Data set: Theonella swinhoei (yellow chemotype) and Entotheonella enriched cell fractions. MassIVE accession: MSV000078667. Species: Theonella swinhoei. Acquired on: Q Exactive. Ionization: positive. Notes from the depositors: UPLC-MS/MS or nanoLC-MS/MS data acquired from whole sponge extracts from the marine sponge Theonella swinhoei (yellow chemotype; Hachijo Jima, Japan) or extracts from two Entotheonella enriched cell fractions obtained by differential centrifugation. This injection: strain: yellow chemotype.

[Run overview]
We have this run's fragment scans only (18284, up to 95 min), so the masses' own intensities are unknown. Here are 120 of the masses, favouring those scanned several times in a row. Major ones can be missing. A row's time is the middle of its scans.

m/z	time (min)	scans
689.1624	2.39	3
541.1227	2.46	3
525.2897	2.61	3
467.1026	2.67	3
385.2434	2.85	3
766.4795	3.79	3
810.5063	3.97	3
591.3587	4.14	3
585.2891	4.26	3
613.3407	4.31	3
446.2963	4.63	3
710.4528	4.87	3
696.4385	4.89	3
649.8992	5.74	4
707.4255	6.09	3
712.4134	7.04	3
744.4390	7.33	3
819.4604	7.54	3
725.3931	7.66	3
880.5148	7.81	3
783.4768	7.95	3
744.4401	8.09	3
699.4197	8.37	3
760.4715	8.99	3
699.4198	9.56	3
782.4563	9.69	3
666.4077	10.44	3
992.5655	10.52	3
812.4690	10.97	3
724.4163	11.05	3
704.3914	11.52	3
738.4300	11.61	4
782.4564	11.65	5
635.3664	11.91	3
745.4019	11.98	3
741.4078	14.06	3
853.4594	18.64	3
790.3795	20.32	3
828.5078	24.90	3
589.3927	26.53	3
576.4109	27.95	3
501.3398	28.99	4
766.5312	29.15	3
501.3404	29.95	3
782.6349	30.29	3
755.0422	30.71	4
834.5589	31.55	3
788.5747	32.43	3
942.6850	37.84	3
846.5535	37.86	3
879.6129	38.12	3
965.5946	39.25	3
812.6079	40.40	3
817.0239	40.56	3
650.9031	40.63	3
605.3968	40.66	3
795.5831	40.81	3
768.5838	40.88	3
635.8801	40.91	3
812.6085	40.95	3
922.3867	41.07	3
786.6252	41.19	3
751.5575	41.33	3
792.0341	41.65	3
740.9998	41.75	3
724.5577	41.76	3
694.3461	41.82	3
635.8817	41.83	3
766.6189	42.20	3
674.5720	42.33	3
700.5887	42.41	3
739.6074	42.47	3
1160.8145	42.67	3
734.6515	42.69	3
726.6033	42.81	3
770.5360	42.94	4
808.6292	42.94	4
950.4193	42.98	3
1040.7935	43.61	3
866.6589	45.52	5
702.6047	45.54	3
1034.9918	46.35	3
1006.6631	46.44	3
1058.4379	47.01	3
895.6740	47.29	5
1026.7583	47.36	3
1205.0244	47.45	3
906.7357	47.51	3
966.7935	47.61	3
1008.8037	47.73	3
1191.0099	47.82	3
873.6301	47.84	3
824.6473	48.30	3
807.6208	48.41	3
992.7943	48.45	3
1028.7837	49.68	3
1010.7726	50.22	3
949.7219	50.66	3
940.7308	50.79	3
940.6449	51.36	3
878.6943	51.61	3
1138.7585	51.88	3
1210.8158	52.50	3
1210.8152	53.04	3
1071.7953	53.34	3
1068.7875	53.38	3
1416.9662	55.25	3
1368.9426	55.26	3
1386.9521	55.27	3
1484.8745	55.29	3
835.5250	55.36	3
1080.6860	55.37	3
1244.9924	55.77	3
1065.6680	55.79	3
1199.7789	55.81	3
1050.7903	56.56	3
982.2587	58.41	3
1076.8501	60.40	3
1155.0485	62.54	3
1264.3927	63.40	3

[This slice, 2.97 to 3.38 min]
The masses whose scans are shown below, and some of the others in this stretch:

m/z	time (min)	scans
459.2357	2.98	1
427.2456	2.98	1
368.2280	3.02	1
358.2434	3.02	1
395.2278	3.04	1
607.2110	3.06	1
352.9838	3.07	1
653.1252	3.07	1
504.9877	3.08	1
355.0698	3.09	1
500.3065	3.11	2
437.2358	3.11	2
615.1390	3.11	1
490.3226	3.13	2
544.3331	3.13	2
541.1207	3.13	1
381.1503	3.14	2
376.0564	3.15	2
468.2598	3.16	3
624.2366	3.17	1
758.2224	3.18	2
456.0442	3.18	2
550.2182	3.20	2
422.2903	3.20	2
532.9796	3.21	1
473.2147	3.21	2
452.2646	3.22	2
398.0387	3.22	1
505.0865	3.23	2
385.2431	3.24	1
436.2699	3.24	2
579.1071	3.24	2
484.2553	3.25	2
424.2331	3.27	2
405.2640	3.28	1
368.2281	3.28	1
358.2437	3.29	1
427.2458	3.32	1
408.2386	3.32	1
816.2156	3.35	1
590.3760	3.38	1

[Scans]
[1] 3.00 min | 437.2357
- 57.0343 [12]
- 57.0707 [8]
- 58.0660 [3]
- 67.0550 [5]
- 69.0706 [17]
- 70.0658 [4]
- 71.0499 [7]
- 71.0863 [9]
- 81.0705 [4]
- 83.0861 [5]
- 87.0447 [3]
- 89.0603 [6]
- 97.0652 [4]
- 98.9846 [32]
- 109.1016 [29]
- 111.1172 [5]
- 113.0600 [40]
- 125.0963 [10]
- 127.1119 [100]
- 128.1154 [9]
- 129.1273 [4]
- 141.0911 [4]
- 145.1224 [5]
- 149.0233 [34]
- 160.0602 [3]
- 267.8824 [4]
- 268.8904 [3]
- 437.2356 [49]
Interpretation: Candidate ion formulas, none certain: C18H38NaO10+ 0.16. Low-mass fragments fit 111.1172 C8H15+, 89.0603 C4H9O2+, 71.0863 C5H11+, 69.0706 C5H9+, 57.0707 C4H9+, 57.0343 C3H5O+.

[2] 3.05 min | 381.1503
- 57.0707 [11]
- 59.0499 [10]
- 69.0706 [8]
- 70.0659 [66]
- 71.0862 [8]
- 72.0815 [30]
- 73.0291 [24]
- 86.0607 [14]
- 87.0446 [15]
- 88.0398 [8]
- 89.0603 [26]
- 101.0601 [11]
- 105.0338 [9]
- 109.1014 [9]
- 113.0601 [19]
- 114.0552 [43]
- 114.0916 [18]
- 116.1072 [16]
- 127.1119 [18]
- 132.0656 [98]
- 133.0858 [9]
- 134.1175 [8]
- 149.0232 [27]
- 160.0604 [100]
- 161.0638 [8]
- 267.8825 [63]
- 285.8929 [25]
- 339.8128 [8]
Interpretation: Likely EGTA, O=C(O)CN(CCOCCOCCN(CC(=O)O)CC(=O)O)CC(=O)O or a close isomer (C14H24N2O10, [M+H]+). Confidence 0.77. Class: Carboxylic acids and derivatives.
Candidates for C14H24N2O10 [M+H]+, with the chance of each: EGTA, O=C(O)CN(CCOCCOCCN(CC(=O)O)CC(=O)O)CC(=O)O, p=0.25; other, p=0.75
Peak assignments: 160.0604 C6H10NO4+; 134.1175 C6H16NO2+; 132.0656 C5H10NO3+; 127.1119 C8H15O+; 116.1072 C6H14NO+; 114.0916 C6H12NO+; 114.0552 C5H8NO2+; 113.0601 C6H9O2+; 109.1014 C8H13+; 105.0338 C7H5O+; 101.0601 C5H9O2+; 89.0603 C4H9O2+; 88.0398 C3H6NO2+; 87.0446 C4H7O2+; 86.0607 C4H8NO+; 73.0291 C3H5O2+; 72.0815 C4H10N+; 71.0862 C5H11+; 70.0659 C4H8N+; 69.0706 C5H9+; 59.0499 C3H7O+; 57.0707 C4H9+

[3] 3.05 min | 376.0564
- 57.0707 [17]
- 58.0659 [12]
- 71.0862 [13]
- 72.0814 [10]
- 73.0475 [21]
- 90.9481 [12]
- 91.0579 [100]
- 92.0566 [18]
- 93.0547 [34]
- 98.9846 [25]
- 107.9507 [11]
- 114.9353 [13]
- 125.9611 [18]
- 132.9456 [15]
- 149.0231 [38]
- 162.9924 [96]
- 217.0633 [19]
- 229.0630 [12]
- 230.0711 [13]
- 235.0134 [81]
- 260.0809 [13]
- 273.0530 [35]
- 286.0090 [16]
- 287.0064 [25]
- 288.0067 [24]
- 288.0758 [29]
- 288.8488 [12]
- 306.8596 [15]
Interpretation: Low-mass fragments fit 93.0547 C3H9O3+, 72.0814 C4H10N+, 71.0862 C5H11+, 58.0659 C3H8N+, 57.0707 C4H9+.

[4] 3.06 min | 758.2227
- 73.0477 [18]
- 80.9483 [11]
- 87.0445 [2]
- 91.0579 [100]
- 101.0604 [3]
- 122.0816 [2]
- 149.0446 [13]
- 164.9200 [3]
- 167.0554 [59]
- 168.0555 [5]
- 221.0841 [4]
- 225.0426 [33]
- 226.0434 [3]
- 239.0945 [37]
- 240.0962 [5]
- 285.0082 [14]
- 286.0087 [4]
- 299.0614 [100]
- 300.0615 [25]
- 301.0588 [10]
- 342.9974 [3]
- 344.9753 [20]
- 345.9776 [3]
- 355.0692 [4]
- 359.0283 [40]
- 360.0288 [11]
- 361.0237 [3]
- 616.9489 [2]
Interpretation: Likely siloxane background ion. Confidence 0.95.

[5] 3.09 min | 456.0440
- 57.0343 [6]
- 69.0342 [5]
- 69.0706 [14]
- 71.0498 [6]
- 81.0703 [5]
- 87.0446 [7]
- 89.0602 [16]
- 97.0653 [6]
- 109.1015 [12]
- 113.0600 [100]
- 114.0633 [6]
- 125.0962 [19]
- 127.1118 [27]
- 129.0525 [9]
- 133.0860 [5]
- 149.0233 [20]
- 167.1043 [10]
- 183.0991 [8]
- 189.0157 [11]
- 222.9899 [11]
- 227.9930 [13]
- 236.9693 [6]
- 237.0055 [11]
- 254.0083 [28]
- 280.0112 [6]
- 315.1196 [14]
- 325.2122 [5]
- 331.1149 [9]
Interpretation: Low-mass fragments fit 89.0602 C4H9O2+, 87.0446 C4H7O2+, 69.0706 C5H9+, 57.0343 C3H5O+. Commonly read as 89.0602 (polyethylene glycol unit), though other structures fit.

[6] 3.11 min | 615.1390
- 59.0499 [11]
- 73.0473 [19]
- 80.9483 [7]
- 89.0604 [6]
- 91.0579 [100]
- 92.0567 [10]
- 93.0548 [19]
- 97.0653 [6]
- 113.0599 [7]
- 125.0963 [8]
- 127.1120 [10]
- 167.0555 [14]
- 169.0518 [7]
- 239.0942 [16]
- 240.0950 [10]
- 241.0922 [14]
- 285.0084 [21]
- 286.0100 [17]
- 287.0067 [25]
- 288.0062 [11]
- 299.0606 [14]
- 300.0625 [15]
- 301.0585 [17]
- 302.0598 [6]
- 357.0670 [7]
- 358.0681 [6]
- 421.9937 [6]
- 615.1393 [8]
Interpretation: Low-mass fragments fit 93.0548 C3H9O3+, 89.0604 C4H9O2+, 59.0499 C3H7O+.

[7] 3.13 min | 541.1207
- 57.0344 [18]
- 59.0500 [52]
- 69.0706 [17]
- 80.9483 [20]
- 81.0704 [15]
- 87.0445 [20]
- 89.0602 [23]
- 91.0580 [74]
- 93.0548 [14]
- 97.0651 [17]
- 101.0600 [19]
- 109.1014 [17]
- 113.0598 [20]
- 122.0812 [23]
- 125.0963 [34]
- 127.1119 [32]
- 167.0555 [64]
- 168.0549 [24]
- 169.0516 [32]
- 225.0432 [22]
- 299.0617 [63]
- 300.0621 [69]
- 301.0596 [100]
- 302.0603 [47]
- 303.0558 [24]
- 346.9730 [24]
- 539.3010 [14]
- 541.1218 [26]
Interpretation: Low-mass fragments fit 122.0812 C4H12NO3+, 93.0548 C3H9O3+, 89.0602 C4H9O2+, 87.0445 C4H7O2+, 69.0706 C5H9+, 59.0500 C3H7O+, 57.0344 C3H5O+. Commonly read as 89.0602 (polyethylene glycol unit), though other structures fit.

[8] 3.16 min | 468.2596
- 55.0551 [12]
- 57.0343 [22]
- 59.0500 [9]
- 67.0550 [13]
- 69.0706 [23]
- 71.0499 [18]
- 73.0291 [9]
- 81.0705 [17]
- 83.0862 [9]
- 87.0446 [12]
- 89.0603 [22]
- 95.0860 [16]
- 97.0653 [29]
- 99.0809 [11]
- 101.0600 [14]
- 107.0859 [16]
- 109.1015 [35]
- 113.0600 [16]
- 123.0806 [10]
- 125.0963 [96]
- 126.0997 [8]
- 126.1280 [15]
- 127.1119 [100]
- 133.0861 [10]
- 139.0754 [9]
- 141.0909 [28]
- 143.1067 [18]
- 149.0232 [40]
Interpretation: Likely formula C24H34O8 ([M+NH4]+, ion C24H38NO8+). Confidence 0.82.
Peak assignments: 143.1067 C8H15O2+; 141.0909 C8H13O2+; 139.0754 C8H11O2+; 127.1119 C8H15O+; 125.0963 C8H13O+; 123.0806 C8H11O+; 113.0600 C6H9O2+; 109.1015 C8H13+; 107.0859 C8H11+; 101.0600 C5H9O2+; 99.0809 C6H11O+; 97.0653 C6H9O+; 95.0860 C7H11+; 89.0603 C4H9O2+; 87.0446 C4H7O2+; 83.0862 C6H11+; 81.0705 C6H9+; 73.0291 C3H5O2+; 71.0499 C4H7O+; 69.0706 C5H9+; 67.0550 C5H7+; 59.0500 C3H7O+; 57.0343 C3H5O+; 55.0551 C4H7+

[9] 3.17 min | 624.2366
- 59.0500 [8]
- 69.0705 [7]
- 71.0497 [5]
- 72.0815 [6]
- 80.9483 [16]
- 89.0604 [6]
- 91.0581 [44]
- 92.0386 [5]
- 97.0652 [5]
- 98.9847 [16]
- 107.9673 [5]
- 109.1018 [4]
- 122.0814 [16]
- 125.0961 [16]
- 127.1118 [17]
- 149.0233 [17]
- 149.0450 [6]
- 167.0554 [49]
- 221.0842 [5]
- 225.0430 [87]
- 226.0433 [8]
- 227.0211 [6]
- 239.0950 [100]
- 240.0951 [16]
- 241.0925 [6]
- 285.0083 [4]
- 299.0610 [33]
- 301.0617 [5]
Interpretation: Low-mass fragments fit 122.0814 C4H12NO3+, 89.0604 C4H9O2+, 72.0815 C4H10N+, 69.0705 C5H9+, 59.0500 C3H7O+.

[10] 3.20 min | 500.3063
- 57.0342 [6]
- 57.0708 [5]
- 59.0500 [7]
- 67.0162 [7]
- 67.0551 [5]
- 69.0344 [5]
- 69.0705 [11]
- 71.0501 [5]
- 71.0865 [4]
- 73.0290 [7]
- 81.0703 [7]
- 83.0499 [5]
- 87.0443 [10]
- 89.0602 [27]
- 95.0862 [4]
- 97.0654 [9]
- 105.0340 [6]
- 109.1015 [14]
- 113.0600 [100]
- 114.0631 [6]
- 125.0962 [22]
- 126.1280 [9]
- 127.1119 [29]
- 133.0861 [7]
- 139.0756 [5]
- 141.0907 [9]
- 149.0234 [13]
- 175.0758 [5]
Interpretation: Tentative composition C22H46NO11+. A better scan would help confirm this. Confidence 0.72.
Candidates for C22H42O11 [M+NH4]+, with the chance of each: C=C(C)C(=O)OCCOCCOCCOCCOCCOCCOCCOCCOCCO, p=0.31; other, p=0.69
Peak assignments: 175.0758 C11H11O2+; 141.0907 C8H13O2+; 139.0756 C8H11O2+; 127.1119 C8H15O+; 125.0962 C8H13O+; 113.0600 C6H9O2+; 109.1015 C8H13+; 105.0340 C7H5O+; 97.0654 C6H9O+; 95.0862 C7H11+; 89.0602 C4H9O2+; 87.0443 C4H7O2+; 83.0499 C5H7O+; 81.0703 C6H9+; 73.0290 C3H5O2+; 71.0865 C5H11+; 71.0501 C4H7O+; 69.0705 C5H9+; 69.0344 C4H5O+; 67.0551 C5H7+; 59.0500 C3H7O+; 57.0708 C4H9+; 57.0342 C3H5O+

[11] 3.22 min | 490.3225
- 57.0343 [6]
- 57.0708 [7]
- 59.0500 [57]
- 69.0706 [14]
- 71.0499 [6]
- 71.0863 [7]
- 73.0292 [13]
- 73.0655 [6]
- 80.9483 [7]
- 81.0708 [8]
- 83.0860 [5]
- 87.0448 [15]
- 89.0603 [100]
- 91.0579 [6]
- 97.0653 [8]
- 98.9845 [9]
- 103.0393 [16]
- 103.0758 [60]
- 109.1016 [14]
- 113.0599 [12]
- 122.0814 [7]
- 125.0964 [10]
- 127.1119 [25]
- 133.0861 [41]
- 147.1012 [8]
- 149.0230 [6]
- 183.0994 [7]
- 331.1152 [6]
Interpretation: [M+NH4]+ of C21H44O11; a weak lead is COCCOCCOCCOCCOCCOCCOCCOCCOCCOCCO or something close to it. Confidence 0.51.
Candidates for C21H44O11 [M+NH4]+, with the chance of each: COCCOCCOCCOCCOCCOCCOCCOCCOCCOCCO, p=0.41; other, p=0.59
Peak assignments: 147.1012 C7H15O3+; 127.1119 C8H15O+; 125.0964 C8H13O+; 113.0599 C6H9O2+; 109.1016 C8H13+; 103.0758 C5H11O2+; 103.0393 C4H7O3+; 97.0653 C6H9O+; 89.0603 C4H9O2+; 87.0448 C4H7O2+; 83.0860 C6H11+; 81.0708 C6H9+; 73.0655 C4H9O+; 73.0292 C3H5O2+; 71.0863 C5H11+; 71.0499 C4H7O+; 69.0706 C5H9+; 59.0500 C3H7O+; 57.0708 C4H9+; 57.0343 C3H5O+

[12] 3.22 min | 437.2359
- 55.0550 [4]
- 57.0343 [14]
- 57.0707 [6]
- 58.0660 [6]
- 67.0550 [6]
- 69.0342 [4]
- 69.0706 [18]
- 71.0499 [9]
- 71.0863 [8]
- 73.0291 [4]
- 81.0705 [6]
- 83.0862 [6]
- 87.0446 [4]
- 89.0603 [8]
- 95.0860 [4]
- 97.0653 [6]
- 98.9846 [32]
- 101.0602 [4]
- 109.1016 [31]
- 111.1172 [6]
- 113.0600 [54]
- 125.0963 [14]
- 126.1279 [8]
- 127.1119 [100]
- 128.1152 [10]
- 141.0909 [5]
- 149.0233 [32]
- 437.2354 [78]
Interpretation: Candidate ion formulas, none certain: C18H38NaO10+ 0.09. Low-mass fragments fit 126.1279 C8H16N+, 111.1172 C8H15+, 89.0603 C4H9O2+, 83.0862 C6H11+, 81.0705 C6H9+, 71.0863 C5H11+, 69.0706 C5H9+, 67.0550 C5H7+, 58.0660 C3H8N+, 57.0707 C4H9+, 57.0343 C3H5O+.

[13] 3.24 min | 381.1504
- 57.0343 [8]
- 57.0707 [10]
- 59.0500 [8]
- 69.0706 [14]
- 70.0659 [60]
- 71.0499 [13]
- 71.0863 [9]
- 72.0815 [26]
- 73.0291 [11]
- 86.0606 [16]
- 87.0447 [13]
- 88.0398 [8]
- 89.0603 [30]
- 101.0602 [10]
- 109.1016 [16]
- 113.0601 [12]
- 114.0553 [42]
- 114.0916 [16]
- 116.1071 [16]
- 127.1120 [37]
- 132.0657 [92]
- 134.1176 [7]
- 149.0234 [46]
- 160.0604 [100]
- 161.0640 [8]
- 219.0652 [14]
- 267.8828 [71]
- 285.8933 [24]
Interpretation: Likely EGTA, O=C(O)CN(CCOCCOCCN(CC(=O)O)CC(=O)O)CC(=O)O or a close isomer (C14H24N2O10, [M+H]+). Confidence 0.77. Class: Carboxylic acids and derivatives.
Candidates for C14H24N2O10 [M+H]+, with the chance of each: EGTA, O=C(O)CN(CCOCCOCCN(CC(=O)O)CC(=O)O)CC(=O)O, p=0.25; other, p=0.75
Peak assignments: 219.0652 C12H11O4+; 160.0604 C6H10NO4+; 134.1176 C6H16NO2+; 132.0657 C5H10NO3+; 127.1120 C8H15O+; 116.1071 C6H14NO+; 114.0916 C6H12NO+; 114.0553 C5H8NO2+; 113.0601 C6H9O2+; 109.1016 C8H13+; 101.0602 C5H9O2+; 89.0603 C4H9O2+; 88.0398 C3H6NO2+; 87.0447 C4H7O2+; 86.0606 C4H8NO+; 73.0291 C3H5O2+; 72.0815 C4H10N+; 71.0863 C5H11+; 71.0499 C4H7O+; 70.0659 C4H8N+; 69.0706 C5H9+; 59.0500 C3H7O+; 57.0707 C4H9+; 57.0343 C3H5O+

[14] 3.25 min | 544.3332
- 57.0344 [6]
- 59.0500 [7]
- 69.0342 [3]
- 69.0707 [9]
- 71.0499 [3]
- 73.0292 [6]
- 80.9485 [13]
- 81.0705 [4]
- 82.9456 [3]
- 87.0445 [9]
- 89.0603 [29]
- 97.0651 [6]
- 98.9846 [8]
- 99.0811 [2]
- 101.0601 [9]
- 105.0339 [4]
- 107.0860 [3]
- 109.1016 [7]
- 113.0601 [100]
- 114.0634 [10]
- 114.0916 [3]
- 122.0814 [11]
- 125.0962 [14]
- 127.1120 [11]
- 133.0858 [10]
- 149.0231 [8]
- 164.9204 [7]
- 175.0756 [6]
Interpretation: Likely formula C24H46O12 ([M+NH4]+, ion C24H50NO12+). Confidence 0.70.
Candidates for C24H46O12 [M+NH4]+, with the chance of each: C=C(C)C(=O)OCCOCCOCCOCCOCCOCCOCCOCCOCCOCCO, p=0.37; C#COCCOCCOCCOCCOCCOCCOCCOCCOCCOCCOCCO, p=0.07; other, p=0.56
Peak assignments: 175.0756 C11H11O2+; 127.1120 C8H15O+; 125.0962 C8H13O+; 113.0601 C6H9O2+; 109.1016 C8H13+; 101.0601 C5H9O2+; 97.0651 C6H9O+; 89.0603 C4H9O2+; 87.0445 C4H7O2+; 73.0292 C3H5O2+; 69.0707 C5H9+; 59.0500 C3H7O+; 57.0344 C3H5O+

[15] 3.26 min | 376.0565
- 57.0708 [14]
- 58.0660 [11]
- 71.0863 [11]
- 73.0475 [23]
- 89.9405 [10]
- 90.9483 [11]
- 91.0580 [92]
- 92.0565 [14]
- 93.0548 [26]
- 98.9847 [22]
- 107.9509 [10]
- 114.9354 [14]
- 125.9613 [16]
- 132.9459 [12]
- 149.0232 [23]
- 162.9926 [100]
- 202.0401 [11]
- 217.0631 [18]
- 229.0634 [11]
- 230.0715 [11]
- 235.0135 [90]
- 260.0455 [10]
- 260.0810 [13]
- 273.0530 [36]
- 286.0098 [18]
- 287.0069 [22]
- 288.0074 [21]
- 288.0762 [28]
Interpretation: Low-mass fragments fit 93.0548 C3H9O3+, 71.0863 C5H11+, 58.0660 C3H8N+, 57.0708 C4H9+.

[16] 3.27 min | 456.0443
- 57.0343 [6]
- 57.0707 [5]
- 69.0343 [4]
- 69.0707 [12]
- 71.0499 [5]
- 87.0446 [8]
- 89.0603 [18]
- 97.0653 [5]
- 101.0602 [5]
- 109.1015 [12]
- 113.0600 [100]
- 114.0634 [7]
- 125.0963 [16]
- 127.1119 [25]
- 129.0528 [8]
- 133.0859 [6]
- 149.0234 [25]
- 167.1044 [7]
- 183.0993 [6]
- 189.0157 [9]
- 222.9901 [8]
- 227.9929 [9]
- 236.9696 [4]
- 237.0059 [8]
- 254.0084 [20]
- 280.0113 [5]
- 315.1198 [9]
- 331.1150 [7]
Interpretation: Low-mass fragments fit 89.0603 C4H9O2+, 87.0446 C4H7O2+, 69.0707 C5H9+, 57.0343 C3H5O+. Commonly read as 89.0603 (polyethylene glycol unit), though other structures fit.

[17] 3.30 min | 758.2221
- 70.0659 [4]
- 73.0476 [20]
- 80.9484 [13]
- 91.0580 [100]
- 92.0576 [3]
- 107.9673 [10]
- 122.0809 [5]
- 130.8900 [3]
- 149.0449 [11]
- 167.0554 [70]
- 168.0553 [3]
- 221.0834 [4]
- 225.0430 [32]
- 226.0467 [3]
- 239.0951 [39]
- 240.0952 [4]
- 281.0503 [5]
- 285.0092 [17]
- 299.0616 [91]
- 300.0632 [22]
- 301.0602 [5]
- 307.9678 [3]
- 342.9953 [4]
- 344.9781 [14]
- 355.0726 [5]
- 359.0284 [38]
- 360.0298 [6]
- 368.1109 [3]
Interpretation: Likely siloxane background ion. Confidence 0.95.

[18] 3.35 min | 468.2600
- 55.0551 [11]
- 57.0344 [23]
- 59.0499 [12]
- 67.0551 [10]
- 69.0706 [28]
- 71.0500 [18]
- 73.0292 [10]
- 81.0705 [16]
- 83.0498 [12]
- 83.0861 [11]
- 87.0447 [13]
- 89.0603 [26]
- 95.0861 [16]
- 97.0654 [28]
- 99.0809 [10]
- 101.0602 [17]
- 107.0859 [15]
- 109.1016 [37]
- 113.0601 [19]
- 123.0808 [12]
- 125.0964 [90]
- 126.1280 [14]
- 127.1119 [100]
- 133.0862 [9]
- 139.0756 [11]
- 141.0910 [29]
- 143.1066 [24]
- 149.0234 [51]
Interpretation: Likely formula C24H34O8 ([M+NH4]+, ion C24H38NO8+). Confidence 0.82.
Peak assignments: 143.1066 C8H15O2+; 141.0910 C8H13O2+; 139.0756 C8H11O2+; 127.1119 C8H15O+; 125.0964 C8H13O+; 123.0808 C8H11O+; 113.0601 C6H9O2+; 109.1016 C8H13+; 107.0859 C8H11+; 101.0602 C5H9O2+; 99.0809 C6H11O+; 97.0654 C6H9O+; 95.0861 C7H11+; 89.0603 C4H9O2+; 87.0447 C4H7O2+; 83.0861 C6H11+; 83.0498 C5H7O+; 81.0705 C6H9+; 73.0292 C3H5O2+; 71.0500 C4H7O+; 69.0706 C5H9+; 67.0551 C5H7+; 59.0499 C3H7O+; 57.0344 C3H5O+; 55.0551 C4H7+

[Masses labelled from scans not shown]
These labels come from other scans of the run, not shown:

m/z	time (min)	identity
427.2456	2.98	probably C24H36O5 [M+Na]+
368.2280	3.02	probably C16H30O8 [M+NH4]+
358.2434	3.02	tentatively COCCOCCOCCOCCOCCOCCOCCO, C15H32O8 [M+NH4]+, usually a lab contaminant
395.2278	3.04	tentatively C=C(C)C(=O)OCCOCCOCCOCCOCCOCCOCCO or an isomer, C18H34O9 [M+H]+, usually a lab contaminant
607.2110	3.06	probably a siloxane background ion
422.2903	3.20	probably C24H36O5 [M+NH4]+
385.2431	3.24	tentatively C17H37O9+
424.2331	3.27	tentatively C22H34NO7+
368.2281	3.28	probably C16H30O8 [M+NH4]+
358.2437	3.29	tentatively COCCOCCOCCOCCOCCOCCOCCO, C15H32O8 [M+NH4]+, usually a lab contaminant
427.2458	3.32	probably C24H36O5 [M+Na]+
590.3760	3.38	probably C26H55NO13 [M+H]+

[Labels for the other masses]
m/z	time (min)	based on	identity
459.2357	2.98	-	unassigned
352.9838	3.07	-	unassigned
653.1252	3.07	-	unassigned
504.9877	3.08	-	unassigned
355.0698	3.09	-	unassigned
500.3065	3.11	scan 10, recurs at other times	tentatively C22H46NO11+ (perhaps background, or a peak's tail)
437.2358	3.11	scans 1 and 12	unassigned
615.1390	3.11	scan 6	unassigned
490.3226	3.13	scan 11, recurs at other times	tentatively COCCOCCOCCOCCOCCOCCOCCOCCOCCOCCO or an isomer, C21H44O11 [M+NH4]+, usually a lab contaminant (perhaps background, or a peak's tail)
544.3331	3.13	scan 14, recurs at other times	probably C24H46O12 [M+NH4]+ (perhaps background, or a peak's tail)
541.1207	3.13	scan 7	unassigned
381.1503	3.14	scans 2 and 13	likely EGTA or an isomer, C14H24N2O10 [M+H]+, usually a lab contaminant
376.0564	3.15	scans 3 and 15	unassigned
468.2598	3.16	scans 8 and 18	probably C24H34O8 [M+NH4]+
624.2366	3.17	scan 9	unassigned
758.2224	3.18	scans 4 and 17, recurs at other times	probably a siloxane background ion (perhaps background, or a peak's tail)
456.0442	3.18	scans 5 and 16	unassigned
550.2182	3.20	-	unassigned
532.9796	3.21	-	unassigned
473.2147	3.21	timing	probably [M+Na]+ of the molecule that gives 468.2598 (C24H34O8)
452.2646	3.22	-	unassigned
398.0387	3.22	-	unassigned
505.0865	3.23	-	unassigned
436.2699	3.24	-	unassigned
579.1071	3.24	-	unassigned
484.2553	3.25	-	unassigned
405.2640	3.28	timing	probably [M+H]+ of the molecule that gives 422.2903 (C24H36O5)
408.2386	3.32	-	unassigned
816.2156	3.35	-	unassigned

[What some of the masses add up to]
- At 3.16 min, 2 masses probably come from one molecule, C24H34O8: 468.2598 [M+NH4]+ and 473.2147 [M+Na]+.
- At 3.20 min, 2 masses probably come from one molecule, C24H36O5: 422.2903 [M+NH4]+ and 405.2640 [M+H]+.